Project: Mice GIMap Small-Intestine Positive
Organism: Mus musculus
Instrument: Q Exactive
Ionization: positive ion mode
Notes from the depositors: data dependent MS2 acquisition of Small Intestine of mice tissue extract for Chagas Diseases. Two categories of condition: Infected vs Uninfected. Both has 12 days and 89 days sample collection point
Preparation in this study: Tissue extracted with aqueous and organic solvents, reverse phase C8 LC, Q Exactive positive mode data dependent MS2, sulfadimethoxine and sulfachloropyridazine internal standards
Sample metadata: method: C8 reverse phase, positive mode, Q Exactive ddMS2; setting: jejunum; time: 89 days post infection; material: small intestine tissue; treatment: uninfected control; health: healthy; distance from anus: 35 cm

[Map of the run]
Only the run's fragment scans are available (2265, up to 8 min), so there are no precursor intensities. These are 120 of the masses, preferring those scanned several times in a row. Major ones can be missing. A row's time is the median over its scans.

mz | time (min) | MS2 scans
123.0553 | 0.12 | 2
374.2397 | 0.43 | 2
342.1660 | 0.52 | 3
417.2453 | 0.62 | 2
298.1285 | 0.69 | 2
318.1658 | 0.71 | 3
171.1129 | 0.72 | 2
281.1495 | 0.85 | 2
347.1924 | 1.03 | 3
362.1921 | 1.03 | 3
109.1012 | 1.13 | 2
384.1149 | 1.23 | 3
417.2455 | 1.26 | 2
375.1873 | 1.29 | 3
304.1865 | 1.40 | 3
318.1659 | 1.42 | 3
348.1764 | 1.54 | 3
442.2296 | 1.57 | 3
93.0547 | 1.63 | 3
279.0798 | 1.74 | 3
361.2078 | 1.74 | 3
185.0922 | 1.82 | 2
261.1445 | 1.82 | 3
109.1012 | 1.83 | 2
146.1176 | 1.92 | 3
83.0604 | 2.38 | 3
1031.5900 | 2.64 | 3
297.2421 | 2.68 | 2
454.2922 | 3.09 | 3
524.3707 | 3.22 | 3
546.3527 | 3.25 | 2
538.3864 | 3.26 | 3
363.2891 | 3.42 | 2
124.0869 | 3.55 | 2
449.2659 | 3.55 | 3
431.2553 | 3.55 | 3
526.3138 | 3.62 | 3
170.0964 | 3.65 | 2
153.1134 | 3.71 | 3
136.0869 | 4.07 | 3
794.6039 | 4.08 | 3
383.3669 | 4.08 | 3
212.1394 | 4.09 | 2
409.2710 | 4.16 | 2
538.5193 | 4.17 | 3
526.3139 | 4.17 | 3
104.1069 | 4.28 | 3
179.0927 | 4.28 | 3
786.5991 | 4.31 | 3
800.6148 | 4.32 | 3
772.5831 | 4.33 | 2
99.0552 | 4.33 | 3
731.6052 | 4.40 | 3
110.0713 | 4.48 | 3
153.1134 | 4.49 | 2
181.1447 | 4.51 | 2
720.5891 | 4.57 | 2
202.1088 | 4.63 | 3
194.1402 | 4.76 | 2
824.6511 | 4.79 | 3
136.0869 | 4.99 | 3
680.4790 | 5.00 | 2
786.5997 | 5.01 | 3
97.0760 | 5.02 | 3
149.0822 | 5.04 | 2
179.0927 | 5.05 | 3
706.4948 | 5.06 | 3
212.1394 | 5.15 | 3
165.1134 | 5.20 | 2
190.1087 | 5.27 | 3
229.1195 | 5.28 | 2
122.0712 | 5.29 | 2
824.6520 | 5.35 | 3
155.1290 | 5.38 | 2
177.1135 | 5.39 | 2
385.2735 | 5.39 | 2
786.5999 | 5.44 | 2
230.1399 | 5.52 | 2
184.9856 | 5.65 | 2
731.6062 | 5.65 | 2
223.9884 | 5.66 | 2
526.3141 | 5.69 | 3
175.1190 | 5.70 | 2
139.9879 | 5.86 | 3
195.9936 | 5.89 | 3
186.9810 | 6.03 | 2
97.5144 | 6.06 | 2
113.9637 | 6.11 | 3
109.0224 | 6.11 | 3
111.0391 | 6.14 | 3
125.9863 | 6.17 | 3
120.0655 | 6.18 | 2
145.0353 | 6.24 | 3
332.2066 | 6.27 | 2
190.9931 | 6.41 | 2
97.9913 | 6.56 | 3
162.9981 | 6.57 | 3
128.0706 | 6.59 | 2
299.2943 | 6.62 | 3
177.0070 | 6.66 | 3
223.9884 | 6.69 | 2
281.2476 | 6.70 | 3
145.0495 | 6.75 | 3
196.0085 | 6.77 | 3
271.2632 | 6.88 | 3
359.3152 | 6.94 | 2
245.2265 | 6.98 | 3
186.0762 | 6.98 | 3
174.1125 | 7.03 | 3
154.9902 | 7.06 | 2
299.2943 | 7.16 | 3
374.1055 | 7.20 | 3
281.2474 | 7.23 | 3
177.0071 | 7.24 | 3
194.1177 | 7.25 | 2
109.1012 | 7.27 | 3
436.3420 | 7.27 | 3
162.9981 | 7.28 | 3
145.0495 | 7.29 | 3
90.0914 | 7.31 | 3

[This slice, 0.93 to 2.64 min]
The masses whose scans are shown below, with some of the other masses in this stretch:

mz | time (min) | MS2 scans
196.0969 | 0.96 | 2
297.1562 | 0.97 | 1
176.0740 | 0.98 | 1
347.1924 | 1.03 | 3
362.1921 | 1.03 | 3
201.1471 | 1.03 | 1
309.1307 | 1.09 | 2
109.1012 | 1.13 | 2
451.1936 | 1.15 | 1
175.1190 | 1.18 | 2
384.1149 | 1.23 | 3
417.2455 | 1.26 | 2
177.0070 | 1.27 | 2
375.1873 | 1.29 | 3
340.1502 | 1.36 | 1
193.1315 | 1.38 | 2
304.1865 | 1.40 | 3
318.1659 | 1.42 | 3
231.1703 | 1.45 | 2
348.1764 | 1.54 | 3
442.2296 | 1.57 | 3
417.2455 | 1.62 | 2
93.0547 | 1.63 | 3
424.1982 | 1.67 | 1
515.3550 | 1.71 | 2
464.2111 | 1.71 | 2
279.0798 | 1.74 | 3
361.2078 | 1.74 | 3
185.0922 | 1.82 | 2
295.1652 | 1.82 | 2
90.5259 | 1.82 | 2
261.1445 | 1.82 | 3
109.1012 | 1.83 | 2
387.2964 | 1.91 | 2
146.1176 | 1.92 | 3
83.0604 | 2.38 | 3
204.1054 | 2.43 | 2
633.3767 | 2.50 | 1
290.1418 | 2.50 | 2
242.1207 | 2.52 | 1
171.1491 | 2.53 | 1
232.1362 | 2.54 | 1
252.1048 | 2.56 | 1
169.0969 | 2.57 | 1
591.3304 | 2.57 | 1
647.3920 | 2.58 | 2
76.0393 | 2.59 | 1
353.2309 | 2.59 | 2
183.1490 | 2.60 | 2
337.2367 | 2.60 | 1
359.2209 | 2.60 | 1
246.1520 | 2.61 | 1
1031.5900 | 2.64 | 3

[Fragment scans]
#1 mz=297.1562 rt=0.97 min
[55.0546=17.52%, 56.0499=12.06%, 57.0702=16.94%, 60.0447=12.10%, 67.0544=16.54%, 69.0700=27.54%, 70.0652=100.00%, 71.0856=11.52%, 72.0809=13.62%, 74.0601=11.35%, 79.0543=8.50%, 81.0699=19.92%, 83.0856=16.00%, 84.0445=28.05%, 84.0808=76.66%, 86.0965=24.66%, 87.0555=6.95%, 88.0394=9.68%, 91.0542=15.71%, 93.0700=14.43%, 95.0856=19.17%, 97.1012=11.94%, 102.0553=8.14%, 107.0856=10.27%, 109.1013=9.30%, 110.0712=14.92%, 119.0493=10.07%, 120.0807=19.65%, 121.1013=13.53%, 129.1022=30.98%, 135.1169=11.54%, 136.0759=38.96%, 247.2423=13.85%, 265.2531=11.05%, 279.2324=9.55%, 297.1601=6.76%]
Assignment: Best ion formula, uncertain: C13H21N4O4+. This spectrum alone may not be enough to confirm it.
Annotated peaks: 55.0546: C4H7+ | 56.0499: C3H6N+ | 57.0702: C4H9+ | 60.0447: C2H6NO+ | 67.0544: C5H7+ | 69.0700: C5H9+ | 70.0652: C4H8N+ | 71.0856: C5H11+ | 72.0809: C4H10N+ | 74.0601: C3H8NO+ | 79.0543: C6H7+ | 81.0699: C6H9+ | 83.0856: C6H11+ | 84.0445: C4H6NO+ | 84.0808: C5H10N+ | 86.0965: C5H12N+ | 87.0555: C3H7N2O+ | 88.0394: C3H6NO2+ | 91.0542: C7H7+ | 93.0700: C7H9+ | 95.0856: C7H11+ | 97.1012: C7H13+ | 102.0553: C4H8NO2+ | 107.0856: C8H11+ | 109.1013: C8H13+ | 110.0712: C5H8N3+ | 119.0493: C8H7O+ | 120.0807: C8H10N+ | 121.1013: C9H13+ | 129.1022: C6H13N2O+ | 135.1169: C10H15+ | 136.0759: C8H10NO+

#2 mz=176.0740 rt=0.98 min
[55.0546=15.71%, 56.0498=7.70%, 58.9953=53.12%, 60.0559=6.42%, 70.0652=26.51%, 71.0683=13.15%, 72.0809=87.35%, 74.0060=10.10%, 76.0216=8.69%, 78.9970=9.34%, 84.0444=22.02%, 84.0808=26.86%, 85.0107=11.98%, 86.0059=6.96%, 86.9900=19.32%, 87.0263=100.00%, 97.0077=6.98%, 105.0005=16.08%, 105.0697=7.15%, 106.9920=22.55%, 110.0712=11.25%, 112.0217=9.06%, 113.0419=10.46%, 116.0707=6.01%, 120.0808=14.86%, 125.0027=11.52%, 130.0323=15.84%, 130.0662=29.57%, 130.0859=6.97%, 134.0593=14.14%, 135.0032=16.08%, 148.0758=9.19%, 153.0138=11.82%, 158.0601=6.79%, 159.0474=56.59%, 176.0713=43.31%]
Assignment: Ion C7H14NO2S+, likely [M+H]+ of C7H13NO2S; structure open. Likely class: Carboxylic acids and derivatives.
Ranked candidates for C7H13NO2S [M+H]+: 2-propyl-1,3-thiazolidine-4-carboxylic acid, CCCC1NC(C(=O)O)CS1 (0.18) | 2-propan-2-yl-1,3-thiazolidine-4-carboxylic acid, CC(C)C1NC(C(=O)O)CS1 (0.07) | other (0.75)
Annotated peaks: 55.0546: C4H7+ | 56.0498: C3H6N+ | 58.9953: C2H3S+ | 70.0652: C4H8N+ | 72.0809: C4H10N+ | 74.0060: C2H4NS+ | 76.0216: C2H6NS+ | 84.0444: C4H6NO+ (C3H8OS lost) | 84.0808: C5H10N+ (C2H4O2S lost) | 85.0107: C4H5S+ (C3H9NO2 lost) | 86.0059: C3H4NS+ (C4H10O2 lost) | 86.9900: C3H3OS+ (C4H11NO lost) | 87.0263: C4H7S+ (C3H7NO2 lost) | 105.0005: C3H5O2S+ (C4H9N lost) | 112.0217: C5H6NS+ | 113.0419: C6H9S+ (CH5NO2 lost) | 116.0707: C5H10NO2+ (C2H4S lost) | 130.0323: C5H8NOS+ (C2H6O lost) | 130.0859: C6H12NO2+ (CH2S lost) | 159.0474: C7H11O2S+ (NH3 lost)

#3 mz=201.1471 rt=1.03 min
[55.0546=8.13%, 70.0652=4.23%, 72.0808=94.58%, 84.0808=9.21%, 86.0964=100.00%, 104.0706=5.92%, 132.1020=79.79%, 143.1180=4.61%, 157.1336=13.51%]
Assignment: Low-mass fragments fit 157.1336 C8H17N2O+, 132.1020 C6H14NO2+, 55.0546 C4H7+.

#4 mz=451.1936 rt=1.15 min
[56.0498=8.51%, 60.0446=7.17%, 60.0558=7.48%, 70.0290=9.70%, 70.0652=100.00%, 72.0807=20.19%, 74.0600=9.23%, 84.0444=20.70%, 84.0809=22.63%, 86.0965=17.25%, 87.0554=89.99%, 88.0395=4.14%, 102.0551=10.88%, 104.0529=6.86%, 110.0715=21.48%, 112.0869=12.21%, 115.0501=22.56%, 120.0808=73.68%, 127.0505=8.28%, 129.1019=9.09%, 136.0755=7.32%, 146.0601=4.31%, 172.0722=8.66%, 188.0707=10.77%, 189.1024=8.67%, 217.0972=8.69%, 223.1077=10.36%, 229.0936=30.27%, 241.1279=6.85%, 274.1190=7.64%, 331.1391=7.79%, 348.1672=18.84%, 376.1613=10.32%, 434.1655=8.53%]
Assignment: Neutral losses: C2H5NO2 to 376.1613. Ranked ion formulas (unconfirmed): C19H27N6O7+ 0.70. Top candidate: [M+H]+ of C19H26N6O7. Under C19H27N6O7+: fragments: 434.1655 C19H24N5O7+, 376.1613 C17H22N5O5+, 348.1672 C16H22N5O4+, 331.1391 C16H19N4O4+, 274.1190 C14H16N3O3+, 241.1279 C9H21O7+, 229.0936 C8H13N4O4+, 223.1077 C11H15N2O3+, 217.0972 C12H13N2O2+, 189.1024 C11H13N2O+, 188.0707 C11H10NO2+, 172.0722 C6H10N3O3+, 146.0601 C9H8NO+, 136.0755 C8H10NO+, 129.1019 C6H13N2O+, 127.0505 C5H7N2O2+, 120.0808 C8H10N+, 115.0501 C4H7N2O2+, 112.0869 C5H10N3+, 110.0715 C5H8N3+, 102.0551 C4H8NO2+, 88.0395 C3H6NO2+, 87.0554 C3H7N2O+, 86.0965 C5H12N+, 84.0809 C5H10N+, 84.0444 C4H6NO+, 74.0600 C3H8NO+, 72.0807 C4H10N+, 70.0652 C4H8N+, 70.0290 C3H4NO+, 60.0446 C2H6NO+, 56.0498 C3H6N+.

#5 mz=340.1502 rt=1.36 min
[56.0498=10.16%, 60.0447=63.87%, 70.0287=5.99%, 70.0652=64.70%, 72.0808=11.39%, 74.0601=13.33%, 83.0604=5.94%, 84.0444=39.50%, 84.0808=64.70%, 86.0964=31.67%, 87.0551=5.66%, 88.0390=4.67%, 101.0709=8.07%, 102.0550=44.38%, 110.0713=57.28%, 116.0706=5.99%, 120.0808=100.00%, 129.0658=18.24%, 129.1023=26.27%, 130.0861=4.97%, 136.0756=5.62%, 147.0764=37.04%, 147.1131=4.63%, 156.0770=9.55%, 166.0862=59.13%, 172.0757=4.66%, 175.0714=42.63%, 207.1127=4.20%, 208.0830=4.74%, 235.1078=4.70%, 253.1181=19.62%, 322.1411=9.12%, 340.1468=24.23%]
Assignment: Ion C15H22N3O6+, likely [M+H]+ of C15H21N3O6; structure open. Likely class: Polypeptides.
Ranked candidates for C15H21N3O6 [M+H]+: Ser-Ser-Phe, NC(CO)C(=O)NC(CO)C(=O)NC(Cc1ccccc1)C(=O)O (0.47) | other (0.53)
Annotated peaks: 56.0498: C3H6N+ | 60.0447: C2H6NO+ | 70.0287: C3H4NO+ | 70.0652: C4H8N+ | 72.0808: C4H10N+ | 74.0601: C3H8NO+ | 83.0604: C4H7N2+ | 84.0444: C4H6NO+ | 84.0808: C5H10N+ | 86.0964: C5H12N+ | 87.0551: C3H7N2O+ | 88.0390: C3H6NO2+ | 101.0709: C4H9N2O+ | 102.0550: C4H8NO2+ | 110.0713: C5H8N3+ | 116.0706: C5H10NO2+ | 120.0808: C8H10N+ | 129.0658: C5H9N2O2+ | 129.1023: C6H13N2O+ | 130.0861: C6H12NO2+ | 136.0756: C8H10NO+ | 147.0764: C5H11N2O3+ | 147.1131: C6H15N2O2+ | 156.0770: C6H10N3O2+ | 166.0862: C9H12NO2+ | 172.0757: C11H10NO+ | 175.0714: C6H11N2O4+ | 207.1127: C11H15N2O2+ | 235.1078: C12H15N2O3+ | 253.1181: C12H17N2O4+ (C3H5NO2 lost) | 340.1468: precursor

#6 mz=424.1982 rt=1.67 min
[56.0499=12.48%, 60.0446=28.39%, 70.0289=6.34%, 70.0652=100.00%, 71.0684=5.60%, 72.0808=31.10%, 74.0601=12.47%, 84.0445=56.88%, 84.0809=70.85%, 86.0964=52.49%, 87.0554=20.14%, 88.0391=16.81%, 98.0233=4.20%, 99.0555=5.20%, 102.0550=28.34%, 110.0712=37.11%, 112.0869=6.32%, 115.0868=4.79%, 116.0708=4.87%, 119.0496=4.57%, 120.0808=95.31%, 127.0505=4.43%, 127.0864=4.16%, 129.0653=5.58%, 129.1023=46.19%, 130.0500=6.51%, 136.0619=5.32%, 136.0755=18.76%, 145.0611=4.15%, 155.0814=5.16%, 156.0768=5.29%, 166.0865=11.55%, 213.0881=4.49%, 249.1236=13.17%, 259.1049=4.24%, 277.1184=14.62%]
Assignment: Low-mass fragments fit 166.0865 C9H12NO2+, 156.0768 C6H10N3O2+, 155.0814 C7H11N2O2+, 136.0755 C8H10NO+, 136.0619 C5H6N5+, 130.0500 C5H8NO3+, 129.1023 C6H13N2O+, 129.0653 C5H9N2O2+, 120.0808 C8H10N+, 112.0869 C5H10N3+, 110.0712 C5H8N3+, 102.0550 C4H8NO2+, 99.0555 C4H7N2O+, 88.0391 C3H6NO2+, 87.0554 C3H7N2O+, 86.0964 C5H12N+, 84.0809 C5H10N+, 84.0445 C4H6NO+, 74.0601 C3H8NO+, 72.0808 C4H10N+, 70.0652 C4H8N+, 70.0289 C3H4NO+, 60.0446 C2H6NO+, 56.0499 C3H6N+. Often a marker: 136.0755 (tyrosine immonium), 120.0808 (phenylalanine immonium), 110.0712 (histidine immonium); isomers are possible. Ranked ion formulas (unconfirmed): C22H26N5O4+ 0.26.

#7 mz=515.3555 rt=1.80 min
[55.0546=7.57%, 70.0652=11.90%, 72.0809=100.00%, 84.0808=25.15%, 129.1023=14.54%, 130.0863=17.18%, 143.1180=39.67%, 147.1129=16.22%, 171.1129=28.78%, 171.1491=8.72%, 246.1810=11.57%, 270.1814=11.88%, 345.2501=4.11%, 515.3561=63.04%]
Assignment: Ion C24H47N6O6+, likely [M+H]+ of C24H46N6O6; structure open. Likely class: Polypeptides.
Ranked candidates for C24H46N6O6 [M+H]+: CC(N)C(=O)NC(C(=O)NC(C(=O)NC(C(=O)NC(CCCCN)C(=O)O)C(C)C)C(C)C)C(C)C (in silico) (0.18) | other (0.82)
Annotated peaks: 55.0546: C4H7+ | 70.0652: C4H8N+ | 72.0809: C4H10N+ | 84.0808: C5H10N+ | 129.1023: C6H13N2O+ | 130.0863: C6H12NO2+ | 143.1180: C7H15N2O+ | 147.1129: C6H15N2O2+ | 171.1129: C8H15N2O2+ | 171.1491: C9H19N2O+ | 246.1810: C11H24N3O3+ | 270.1814: C13H24N3O3+ | 345.2501: C16H33N4O4+ | 515.3561: precursor

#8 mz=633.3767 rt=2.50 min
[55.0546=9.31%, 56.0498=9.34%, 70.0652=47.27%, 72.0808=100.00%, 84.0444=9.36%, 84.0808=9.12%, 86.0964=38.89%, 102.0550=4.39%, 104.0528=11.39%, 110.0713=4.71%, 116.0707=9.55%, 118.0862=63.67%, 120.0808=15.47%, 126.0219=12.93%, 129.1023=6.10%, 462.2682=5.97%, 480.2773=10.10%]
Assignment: Low-mass fragments fit 129.1023 C6H13N2O+, 120.0808 C8H10N+, 118.0862 C5H12NO2+, 116.0707 C5H10NO2+, 86.0964 C5H12N+, 84.0808 C5H10N+, 84.0444 C4H6NO+, 72.0808 C4H10N+, 70.0652 C4H8N+, 56.0498 C3H6N+, 55.0546 C4H7+. Often a marker: 120.0808 (phenylalanine immonium), 86.0964 (leucine or isoleucine immonium), 70.0652 (proline immonium); isomers are possible.

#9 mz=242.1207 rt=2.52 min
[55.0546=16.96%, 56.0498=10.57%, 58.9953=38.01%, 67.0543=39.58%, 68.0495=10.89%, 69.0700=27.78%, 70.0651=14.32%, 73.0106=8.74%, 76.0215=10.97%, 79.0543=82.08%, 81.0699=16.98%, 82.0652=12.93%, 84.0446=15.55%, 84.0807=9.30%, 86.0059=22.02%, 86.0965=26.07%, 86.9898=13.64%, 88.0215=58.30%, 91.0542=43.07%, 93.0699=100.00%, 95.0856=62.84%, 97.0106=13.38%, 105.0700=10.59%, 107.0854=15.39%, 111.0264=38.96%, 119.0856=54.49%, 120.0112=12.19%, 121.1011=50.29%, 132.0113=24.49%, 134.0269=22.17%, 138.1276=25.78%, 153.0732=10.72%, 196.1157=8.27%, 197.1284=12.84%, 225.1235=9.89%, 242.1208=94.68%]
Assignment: Best ion formula, uncertain: C12H20NO2S+. This scan alone may not settle the call.
Annotated peaks: 55.0546: C4H7+ | 56.0498: C3H6N+ | 58.9953: C2H3S+ | 67.0543: C5H7+ | 68.0495: C4H6N+ | 69.0700: C5H9+ | 70.0651: C4H8N+ | 73.0106: C3H5S+ | 76.0215: C2H6NS+ | 79.0543: C6H7+ | 81.0699: C6H9+ | 82.0652: C5H8N+ | 84.0446: C4H6NO+ | 84.0807: C5H10N+ | 86.0059: C3H4NS+ | 86.0965: C5H12N+ | 86.9898: C3H3OS+ | 88.0215: C3H6NS+ | 91.0542: C7H7+ | 93.0699: C7H9+ | 95.0856: C7H11+ | 97.0106: C5H5S+ | 105.0700: C8H9+ | 107.0854: C8H11+ | 111.0264: C6H7S+ | 119.0856: C9H11+ | 120.0112: C3H6NO2S+ | 121.1011: C9H13+ | 132.0113: C4H6NO2S+ | 134.0269: C4H8NO2S+ | 138.1276: C9H16N+ | 153.0732: C9H13S+ (C3H7NO2 lost) | 196.1157: C11H18NS+ (CH2O2 lost) | 242.1208: precursor

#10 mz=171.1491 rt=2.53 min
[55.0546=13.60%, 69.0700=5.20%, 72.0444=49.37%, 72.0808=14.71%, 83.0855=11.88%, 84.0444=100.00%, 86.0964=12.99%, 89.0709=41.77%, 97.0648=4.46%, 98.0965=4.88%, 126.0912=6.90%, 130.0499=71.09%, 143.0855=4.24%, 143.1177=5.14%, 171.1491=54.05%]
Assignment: Best ion formula, uncertain: C9H19N2O+.
Annotated peaks: 55.0546: C4H7+ | 69.0700: C5H9+ | 72.0444: C3H6NO+ (C6H13N lost) | 72.0808: C4H10N+ (C5H9NO lost) | 83.0855: C6H11+ (C3H8N2O lost) | 84.0444: C4H6NO+ (C5H13N lost) | 86.0964: C5H12N+ (C4H7NO lost) | 89.0709: C3H9N2O+ (C6H10 lost) | 97.0648: C6H9O+ (C3H10N2 lost) | 98.0965: C6H12N+ (C3H7NO lost) | 126.0912: C7H12NO+ (C2H7N lost) | 143.1177: C7H15N2O+ (C2H4 lost) | 171.1491: precursor

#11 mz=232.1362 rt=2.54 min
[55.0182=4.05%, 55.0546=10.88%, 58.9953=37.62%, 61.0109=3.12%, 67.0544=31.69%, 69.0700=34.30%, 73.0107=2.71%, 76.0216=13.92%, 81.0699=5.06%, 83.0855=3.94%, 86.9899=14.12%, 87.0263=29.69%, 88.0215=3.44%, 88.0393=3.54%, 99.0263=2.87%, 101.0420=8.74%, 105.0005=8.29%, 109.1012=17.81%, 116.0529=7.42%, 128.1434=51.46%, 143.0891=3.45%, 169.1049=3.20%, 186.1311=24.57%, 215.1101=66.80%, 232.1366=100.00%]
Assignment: [M+H]+ of C11H21NO2S, probably 2-heptyl-1,3-thiazolidine-4-carboxylic acid, CCCCCCCC1NC(C(=O)O)CS1. Likely class: Carboxylic acids and derivatives.
Ranked candidates for C11H21NO2S [M+H]+: 2-heptyl-1,3-thiazolidine-4-carboxylic acid, CCCCCCCC1NC(C(=O)O)CS1 (0.71) | 2-heptan-3-yl-1,3-thiazolidine-4-carboxylic acid, CCCCC(CC)C1NC(C(=O)O)CS1 (0.03) | other (0.26)
Annotated peaks: 55.0182: C3H3O+ | 55.0546: C4H7+ | 58.9953: C2H3S+ | 61.0109: C2H5S+ | 67.0544: C5H7+ | 69.0700: C5H9+ | 73.0107: C3H5S+ | 76.0216: C2H6NS+ | 81.0699: C6H9+ | 83.0855: C6H11+ | 86.9899: C3H3OS+ | 87.0263: C4H7S+ | 88.0215: C3H6NS+ | 88.0393: C3H6NO2+ | 99.0263: C5H7S+ | 101.0420: C5H9S+ | 105.0005: C3H5O2S+ | 109.1012: C8H13+ | 116.0529: C5H10NS+ | 128.1434: C8H18N+ | 143.0891: C8H15S+ (C3H7NO2 lost) | 169.1049: C10H17S+ (CH5NO2 lost) | 186.1311: C10H20NS+ (CH2O2 lost) | 215.1101: C11H19O2S+ (NH3 lost) | 232.1366: precursor

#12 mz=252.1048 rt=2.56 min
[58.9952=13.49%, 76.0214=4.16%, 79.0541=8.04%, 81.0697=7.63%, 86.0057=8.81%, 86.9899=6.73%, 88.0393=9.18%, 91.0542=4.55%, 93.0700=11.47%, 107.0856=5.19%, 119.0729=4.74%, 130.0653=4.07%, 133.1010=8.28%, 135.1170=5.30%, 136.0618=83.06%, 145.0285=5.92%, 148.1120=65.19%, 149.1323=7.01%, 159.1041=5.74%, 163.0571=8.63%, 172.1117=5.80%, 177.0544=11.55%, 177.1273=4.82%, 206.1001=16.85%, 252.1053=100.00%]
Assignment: Ion C13H18NO2S+, likely [M+H]+ of C13H17NO2S; structure open. Likely class: Carboxylic acids and derivatives.
Ranked candidates for C13H17NO2S [M+H]+: CCCc1ccc(C2NC(C(=O)O)CS2)cc1 (in silico) (0.21) | other (0.79)
Annotated peaks: 58.9952: C2H3S+ | 76.0214: C2H6NS+ | 79.0541: C6H7+ | 81.0697: C6H9+ | 86.0057: C3H4NS+ | 86.9899: C3H3OS+ | 88.0393: C3H6NO2+ | 91.0542: C7H7+ | 93.0700: C7H9+ | 107.0856: C8H11+ | 130.0653: C9H8N+ | 133.1010: C10H13+ | 135.1170: C10H15+ | 145.0285: C9H5O2+ | 148.1120: C10H14N+ | 149.1323: C11H17+ | 163.0571: C10H11S+ (C3H7NO2 lost) | 172.1117: C12H14N+ (CH4O2S lost) | 177.1273: C12H17O+ (CHNOS lost) | 206.1001: C12H16NS+ (CH2O2 lost) | 252.1053: precursor

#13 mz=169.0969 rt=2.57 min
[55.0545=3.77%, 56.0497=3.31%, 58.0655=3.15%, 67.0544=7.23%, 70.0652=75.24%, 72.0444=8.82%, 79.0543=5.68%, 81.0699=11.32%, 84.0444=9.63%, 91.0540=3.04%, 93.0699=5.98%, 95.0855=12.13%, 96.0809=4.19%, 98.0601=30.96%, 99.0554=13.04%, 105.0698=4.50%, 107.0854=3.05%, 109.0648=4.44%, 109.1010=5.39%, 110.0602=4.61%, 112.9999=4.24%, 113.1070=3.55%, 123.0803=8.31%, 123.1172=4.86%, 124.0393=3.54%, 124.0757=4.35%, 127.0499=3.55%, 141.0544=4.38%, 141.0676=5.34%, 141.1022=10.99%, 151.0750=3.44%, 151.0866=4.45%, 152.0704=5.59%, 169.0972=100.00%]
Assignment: [M+H]+ of C8H12N2O2; best candidate, uncertain: Cyclo(-Ala-Pro), CC1N=C(O)C2CCCN2C1=O.
Ranked candidates for C8H12N2O2 [M+H]+: Cyclo(-Ala-Pro), CC1N=C(O)C2CCCN2C1=O (0.63) | 3-methyl-6-prop-2-enylpiperazine-2,5-dione, C=CCC1NC(=O)C(C)NC1=O (0.03) | other (0.34)
Annotated peaks: 55.0545: C4H7+ | 56.0497: C3H6N+ | 58.0655: C3H8N+ | 67.0544: C5H7+ | 70.0652: C4H8N+ (C4H5NO2 lost) | 72.0444: C3H6NO+ (C5H7NO lost) | 79.0543: C6H7+ (C2H6N2O2 lost) | 81.0699: C6H9+ (C2H4N2O2 lost) | 84.0444: C4H6NO+ (C4H7NO lost) | 91.0540: C7H7+ (CH6N2O2 lost) | 93.0699: C7H9+ (CH4N2O2 lost) | 95.0855: C7H11+ (CH2N2O2 lost) | 96.0809: C6H10N+ (C2H3NO2 lost) | 98.0601: C5H8NO+ (C3H5NO lost) | 99.0554: C4H7N2O+ (C4H6O lost) | 109.0648: C7H9O+ (CH4N2O lost) | 110.0602: C6H8NO+ (C2H5NO lost) | 113.1070: C6H13N2+ (C2O2 lost) | 124.0393: C6H6NO2+ (C2H7N lost) | 124.0757: C7H10NO+ (CH3NO lost) | 127.0499: C5H7N2O2+ (C3H6 lost) | 141.1022: C7H13N2O+ (CO lost) | 151.0866: C8H11N2O+ (H2O lost) | 152.0704: C8H10NO2+ (NH3 lost) | 169.0972: precursor

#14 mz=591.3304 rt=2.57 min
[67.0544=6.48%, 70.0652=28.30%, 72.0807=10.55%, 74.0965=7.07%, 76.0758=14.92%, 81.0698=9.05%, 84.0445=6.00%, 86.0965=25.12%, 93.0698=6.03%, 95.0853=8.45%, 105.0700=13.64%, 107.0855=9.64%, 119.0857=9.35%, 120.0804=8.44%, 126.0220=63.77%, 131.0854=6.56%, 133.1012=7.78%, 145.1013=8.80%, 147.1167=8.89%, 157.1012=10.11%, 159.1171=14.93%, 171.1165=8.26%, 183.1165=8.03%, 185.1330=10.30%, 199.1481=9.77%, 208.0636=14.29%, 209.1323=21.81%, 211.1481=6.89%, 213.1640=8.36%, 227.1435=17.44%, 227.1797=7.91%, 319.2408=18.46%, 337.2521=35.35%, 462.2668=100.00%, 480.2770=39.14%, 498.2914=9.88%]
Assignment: Low-mass fragments fit 171.1165 C13H15+, 159.1171 C12H15+, 157.1012 C12H13+, 147.1167 C11H15+, 145.1013 C11H13+, 133.1012 C10H13+, 131.0854 C10H11+, 120.0804 C8H10N+, 119.0857 C9H11+, 107.0855 C8H11+, 105.0700 C8H9+, 95.0853 C7H11+, 93.0698 C7H9+, 86.0965 C5H12N+, 84.0445 C4H6NO+, 81.0698 C6H9+, 76.0758 C3H10NO+, 74.0965 C4H12N+, 72.0807 C4H10N+, 70.0652 C4H8N+, 67.0544 C5H7+. Often a marker: 86.0965 (leucine or isoleucine immonium), 70.0652 (proline immonium); isomers are possible.

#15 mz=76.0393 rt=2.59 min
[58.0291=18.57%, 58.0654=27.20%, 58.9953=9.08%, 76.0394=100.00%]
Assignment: Ion C2H6NO2+, likely [M+H]+ of C2H5NO2; structure open.

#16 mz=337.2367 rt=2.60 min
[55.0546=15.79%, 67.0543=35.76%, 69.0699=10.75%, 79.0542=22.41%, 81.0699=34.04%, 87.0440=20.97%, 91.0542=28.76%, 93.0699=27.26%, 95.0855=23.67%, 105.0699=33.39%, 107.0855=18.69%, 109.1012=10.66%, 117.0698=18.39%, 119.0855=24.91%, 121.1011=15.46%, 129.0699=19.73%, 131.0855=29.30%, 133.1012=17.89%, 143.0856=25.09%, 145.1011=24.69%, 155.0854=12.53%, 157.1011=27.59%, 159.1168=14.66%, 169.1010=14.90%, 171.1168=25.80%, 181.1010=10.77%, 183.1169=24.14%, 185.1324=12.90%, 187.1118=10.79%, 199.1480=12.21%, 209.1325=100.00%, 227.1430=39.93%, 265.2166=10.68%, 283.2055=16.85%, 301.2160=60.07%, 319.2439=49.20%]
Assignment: Composition C20H33O4+; not identified further.
Annotated peaks: 55.0546: C4H7+ | 67.0543: C5H7+ | 69.0699: C5H9+ | 79.0542: C6H7+ | 81.0699: C6H9+ | 87.0440: C4H7O2+ | 91.0542: C7H7+ | 93.0699: C7H9+ | 95.0855: C7H11+ | 105.0699: C8H9+ | 107.0855: C8H11+ | 109.1012: C8H13+ | 117.0698: C9H9+ | 119.0855: C9H11+ | 121.1011: C9H13+ | 129.0699: C10H9+ | 131.0855: C10H11+ | 133.1012: C10H13+ | 143.0856: C11H11+ | 145.1011: C11H13+ | 155.0854: C12H11+ | 157.1011: C12H13+ | 159.1168: C12H15+ | 169.1010: C13H13+ | 171.1168: C13H15+ | 181.1010: C14H13+ | 183.1169: C14H15+ | 185.1324: C14H17+ | 265.2166: C17H29O2+ (C3H4O2 lost) | 283.2055: C20H27O+ (3 H2O lost) | 301.2160: C20H29O2+ (2 H2O lost)

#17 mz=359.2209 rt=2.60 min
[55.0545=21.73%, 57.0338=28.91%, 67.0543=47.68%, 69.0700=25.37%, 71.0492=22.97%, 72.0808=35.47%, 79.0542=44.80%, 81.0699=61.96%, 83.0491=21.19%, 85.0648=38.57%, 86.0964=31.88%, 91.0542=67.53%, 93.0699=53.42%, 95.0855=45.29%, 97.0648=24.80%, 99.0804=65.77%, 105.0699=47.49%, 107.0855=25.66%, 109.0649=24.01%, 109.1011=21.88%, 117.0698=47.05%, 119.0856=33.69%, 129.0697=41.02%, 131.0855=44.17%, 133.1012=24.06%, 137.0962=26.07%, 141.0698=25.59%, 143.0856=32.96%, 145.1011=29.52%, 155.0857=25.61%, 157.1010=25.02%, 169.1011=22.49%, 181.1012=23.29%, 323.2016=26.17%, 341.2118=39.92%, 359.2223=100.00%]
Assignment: Neutral losses: H2O to 341.2118. Low-mass fragments fit 169.1011 C13H13+, 157.1010 C12H13+, 155.0857 C12H11+, 145.1011 C11H13+, 143.0856 C11H11+, 141.0698 C11H9+, 137.0962 C9H13O+, 133.1012 C10H13+, 131.0855 C10H11+, 129.0697 C10H9+, 119.0856 C9H11+, 117.0698 C9H9+, 109.1011 C8H13+, 109.0649 C7H9O+, 107.0855 C8H11+, 105.0699 C8H9+, 99.0804 C6H11O+, 97.0648 C6H9O+, 95.0855 C7H11+, 93.0699 C7H9+, 91.0542 C7H7+, 86.0964 C5H12N+, 85.0648 C5H9O+, 83.0491 C5H7O+, 81.0699 C6H9+, 79.0542 C6H7+, 72.0808 C4H10N+, 71.0492 C4H7O+, 69.0700 C5H9+, 67.0543 C5H7+, 57.0338 C3H5O+, 55.0545 C4H7+. Often a marker: 91.0542 (benzyl or tropylium), 86.0964 (leucine or isoleucine immonium); isomers are possible.

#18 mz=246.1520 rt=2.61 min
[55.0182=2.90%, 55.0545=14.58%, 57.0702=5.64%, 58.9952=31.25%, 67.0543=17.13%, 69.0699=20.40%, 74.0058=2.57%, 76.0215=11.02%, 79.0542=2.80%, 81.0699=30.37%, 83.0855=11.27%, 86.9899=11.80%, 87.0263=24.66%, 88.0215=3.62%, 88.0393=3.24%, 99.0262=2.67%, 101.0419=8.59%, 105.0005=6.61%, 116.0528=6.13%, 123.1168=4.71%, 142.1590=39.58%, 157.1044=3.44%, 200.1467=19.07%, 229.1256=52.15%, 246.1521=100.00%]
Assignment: [M+H]+ of C12H23NO2S, probably 2-octyl-1,3-thiazolidine-4-carboxylic acid, CCCCCCCCC1NC(C(=O)O)CS1. Likely class: Carboxylic acids and derivatives.
Ranked candidates for C12H23NO2S [M+H]+: 2-octyl-1,3-thiazolidine-4-carboxylic acid, CCCCCCCCC1NC(C(=O)O)CS1 (0.70) | other (0.30)
Annotated peaks: 55.0182: C3H3O+ | 55.0545: C4H7+ | 57.0702: C4H9+ | 58.9952: C2H3S+ | 67.0543: C5H7+ | 69.0699: C5H9+ | 74.0058: C2H4NS+ | 76.0215: C2H6NS+ | 79.0542: C6H7+ | 81.0699: C6H9+ | 83.0855: C6H11+ | 86.9899: C3H3OS+ | 87.0263: C4H7S+ | 88.0215: C3H6NS+ | 88.0393: C3H6NO2+ | 99.0262: C5H7S+ | 101.0419: C5H9S+ | 105.0005: C3H5O2S+ | 116.0528: C5H10NS+ | 123.1168: C9H15+ | 142.1590: C9H20N+ | 157.1044: C9H17S+ (C3H7NO2 lost) | 200.1467: C11H22NS+ (CH2O2 lost) | 229.1256: C12H21O2S+ (NH3 lost) | 246.1521: precursor

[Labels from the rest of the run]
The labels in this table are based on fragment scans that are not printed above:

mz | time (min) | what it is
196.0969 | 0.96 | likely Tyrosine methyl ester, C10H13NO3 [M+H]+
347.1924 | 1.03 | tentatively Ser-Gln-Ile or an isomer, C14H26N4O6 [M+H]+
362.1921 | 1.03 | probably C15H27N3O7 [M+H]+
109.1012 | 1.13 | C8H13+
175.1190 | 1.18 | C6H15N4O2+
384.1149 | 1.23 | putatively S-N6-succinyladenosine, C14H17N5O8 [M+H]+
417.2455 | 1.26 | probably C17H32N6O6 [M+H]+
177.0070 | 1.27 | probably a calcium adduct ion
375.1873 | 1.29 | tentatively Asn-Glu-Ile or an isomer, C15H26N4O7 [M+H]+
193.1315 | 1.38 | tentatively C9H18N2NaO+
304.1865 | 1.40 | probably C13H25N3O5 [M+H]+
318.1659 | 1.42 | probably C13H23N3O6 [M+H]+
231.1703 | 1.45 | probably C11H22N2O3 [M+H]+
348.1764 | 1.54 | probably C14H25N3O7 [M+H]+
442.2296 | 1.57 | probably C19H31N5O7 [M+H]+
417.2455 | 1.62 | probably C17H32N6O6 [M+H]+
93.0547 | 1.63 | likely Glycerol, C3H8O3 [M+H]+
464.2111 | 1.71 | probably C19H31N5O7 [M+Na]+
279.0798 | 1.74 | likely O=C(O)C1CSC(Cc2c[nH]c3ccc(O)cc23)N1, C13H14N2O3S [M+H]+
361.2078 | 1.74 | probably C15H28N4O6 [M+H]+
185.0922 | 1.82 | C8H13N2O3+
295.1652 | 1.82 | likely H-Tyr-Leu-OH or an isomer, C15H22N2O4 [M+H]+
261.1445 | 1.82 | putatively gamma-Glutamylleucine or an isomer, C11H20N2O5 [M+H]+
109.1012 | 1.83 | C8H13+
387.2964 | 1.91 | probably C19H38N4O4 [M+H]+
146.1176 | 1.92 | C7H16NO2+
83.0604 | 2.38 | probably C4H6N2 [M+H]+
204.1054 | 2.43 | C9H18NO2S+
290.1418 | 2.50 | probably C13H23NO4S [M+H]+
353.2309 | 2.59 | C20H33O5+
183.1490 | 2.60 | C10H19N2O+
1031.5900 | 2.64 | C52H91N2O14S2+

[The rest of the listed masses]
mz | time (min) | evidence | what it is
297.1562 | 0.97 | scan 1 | tentatively C13H21N4O4+
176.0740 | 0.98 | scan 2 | probably C7H13NO2S [M+H]+
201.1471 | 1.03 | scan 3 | no label
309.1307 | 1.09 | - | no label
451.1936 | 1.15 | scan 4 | no label
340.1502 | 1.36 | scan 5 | probably C15H21N3O6 [M+H]+
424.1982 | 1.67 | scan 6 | no label
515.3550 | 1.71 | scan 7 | probably C24H46N6O6 [M+H]+
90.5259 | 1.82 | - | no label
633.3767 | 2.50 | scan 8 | no label
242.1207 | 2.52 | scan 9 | tentatively C12H20NO2S+
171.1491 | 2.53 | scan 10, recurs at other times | tentatively C9H19N2O+ (perhaps background, or a peak's tail)
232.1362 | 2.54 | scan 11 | likely 2-heptyl-1,3-thiazolidine-4-carboxylic acid, C11H21NO2S [M+H]+
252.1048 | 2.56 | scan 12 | probably C13H17NO2S [M+H]+
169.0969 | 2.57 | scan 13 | tentatively Cyclo(-Ala-Pro), C8H12N2O2 [M+H]+
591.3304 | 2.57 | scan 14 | no label
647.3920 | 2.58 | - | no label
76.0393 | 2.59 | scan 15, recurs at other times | probably C2H5NO2 [M+H]+ (perhaps background, or a peak's tail)
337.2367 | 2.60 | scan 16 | C20H33O4+
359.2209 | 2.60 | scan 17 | no label
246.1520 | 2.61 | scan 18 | likely 2-octyl-1,3-thiazolidine-4-carboxylic acid, C12H23NO2S [M+H]+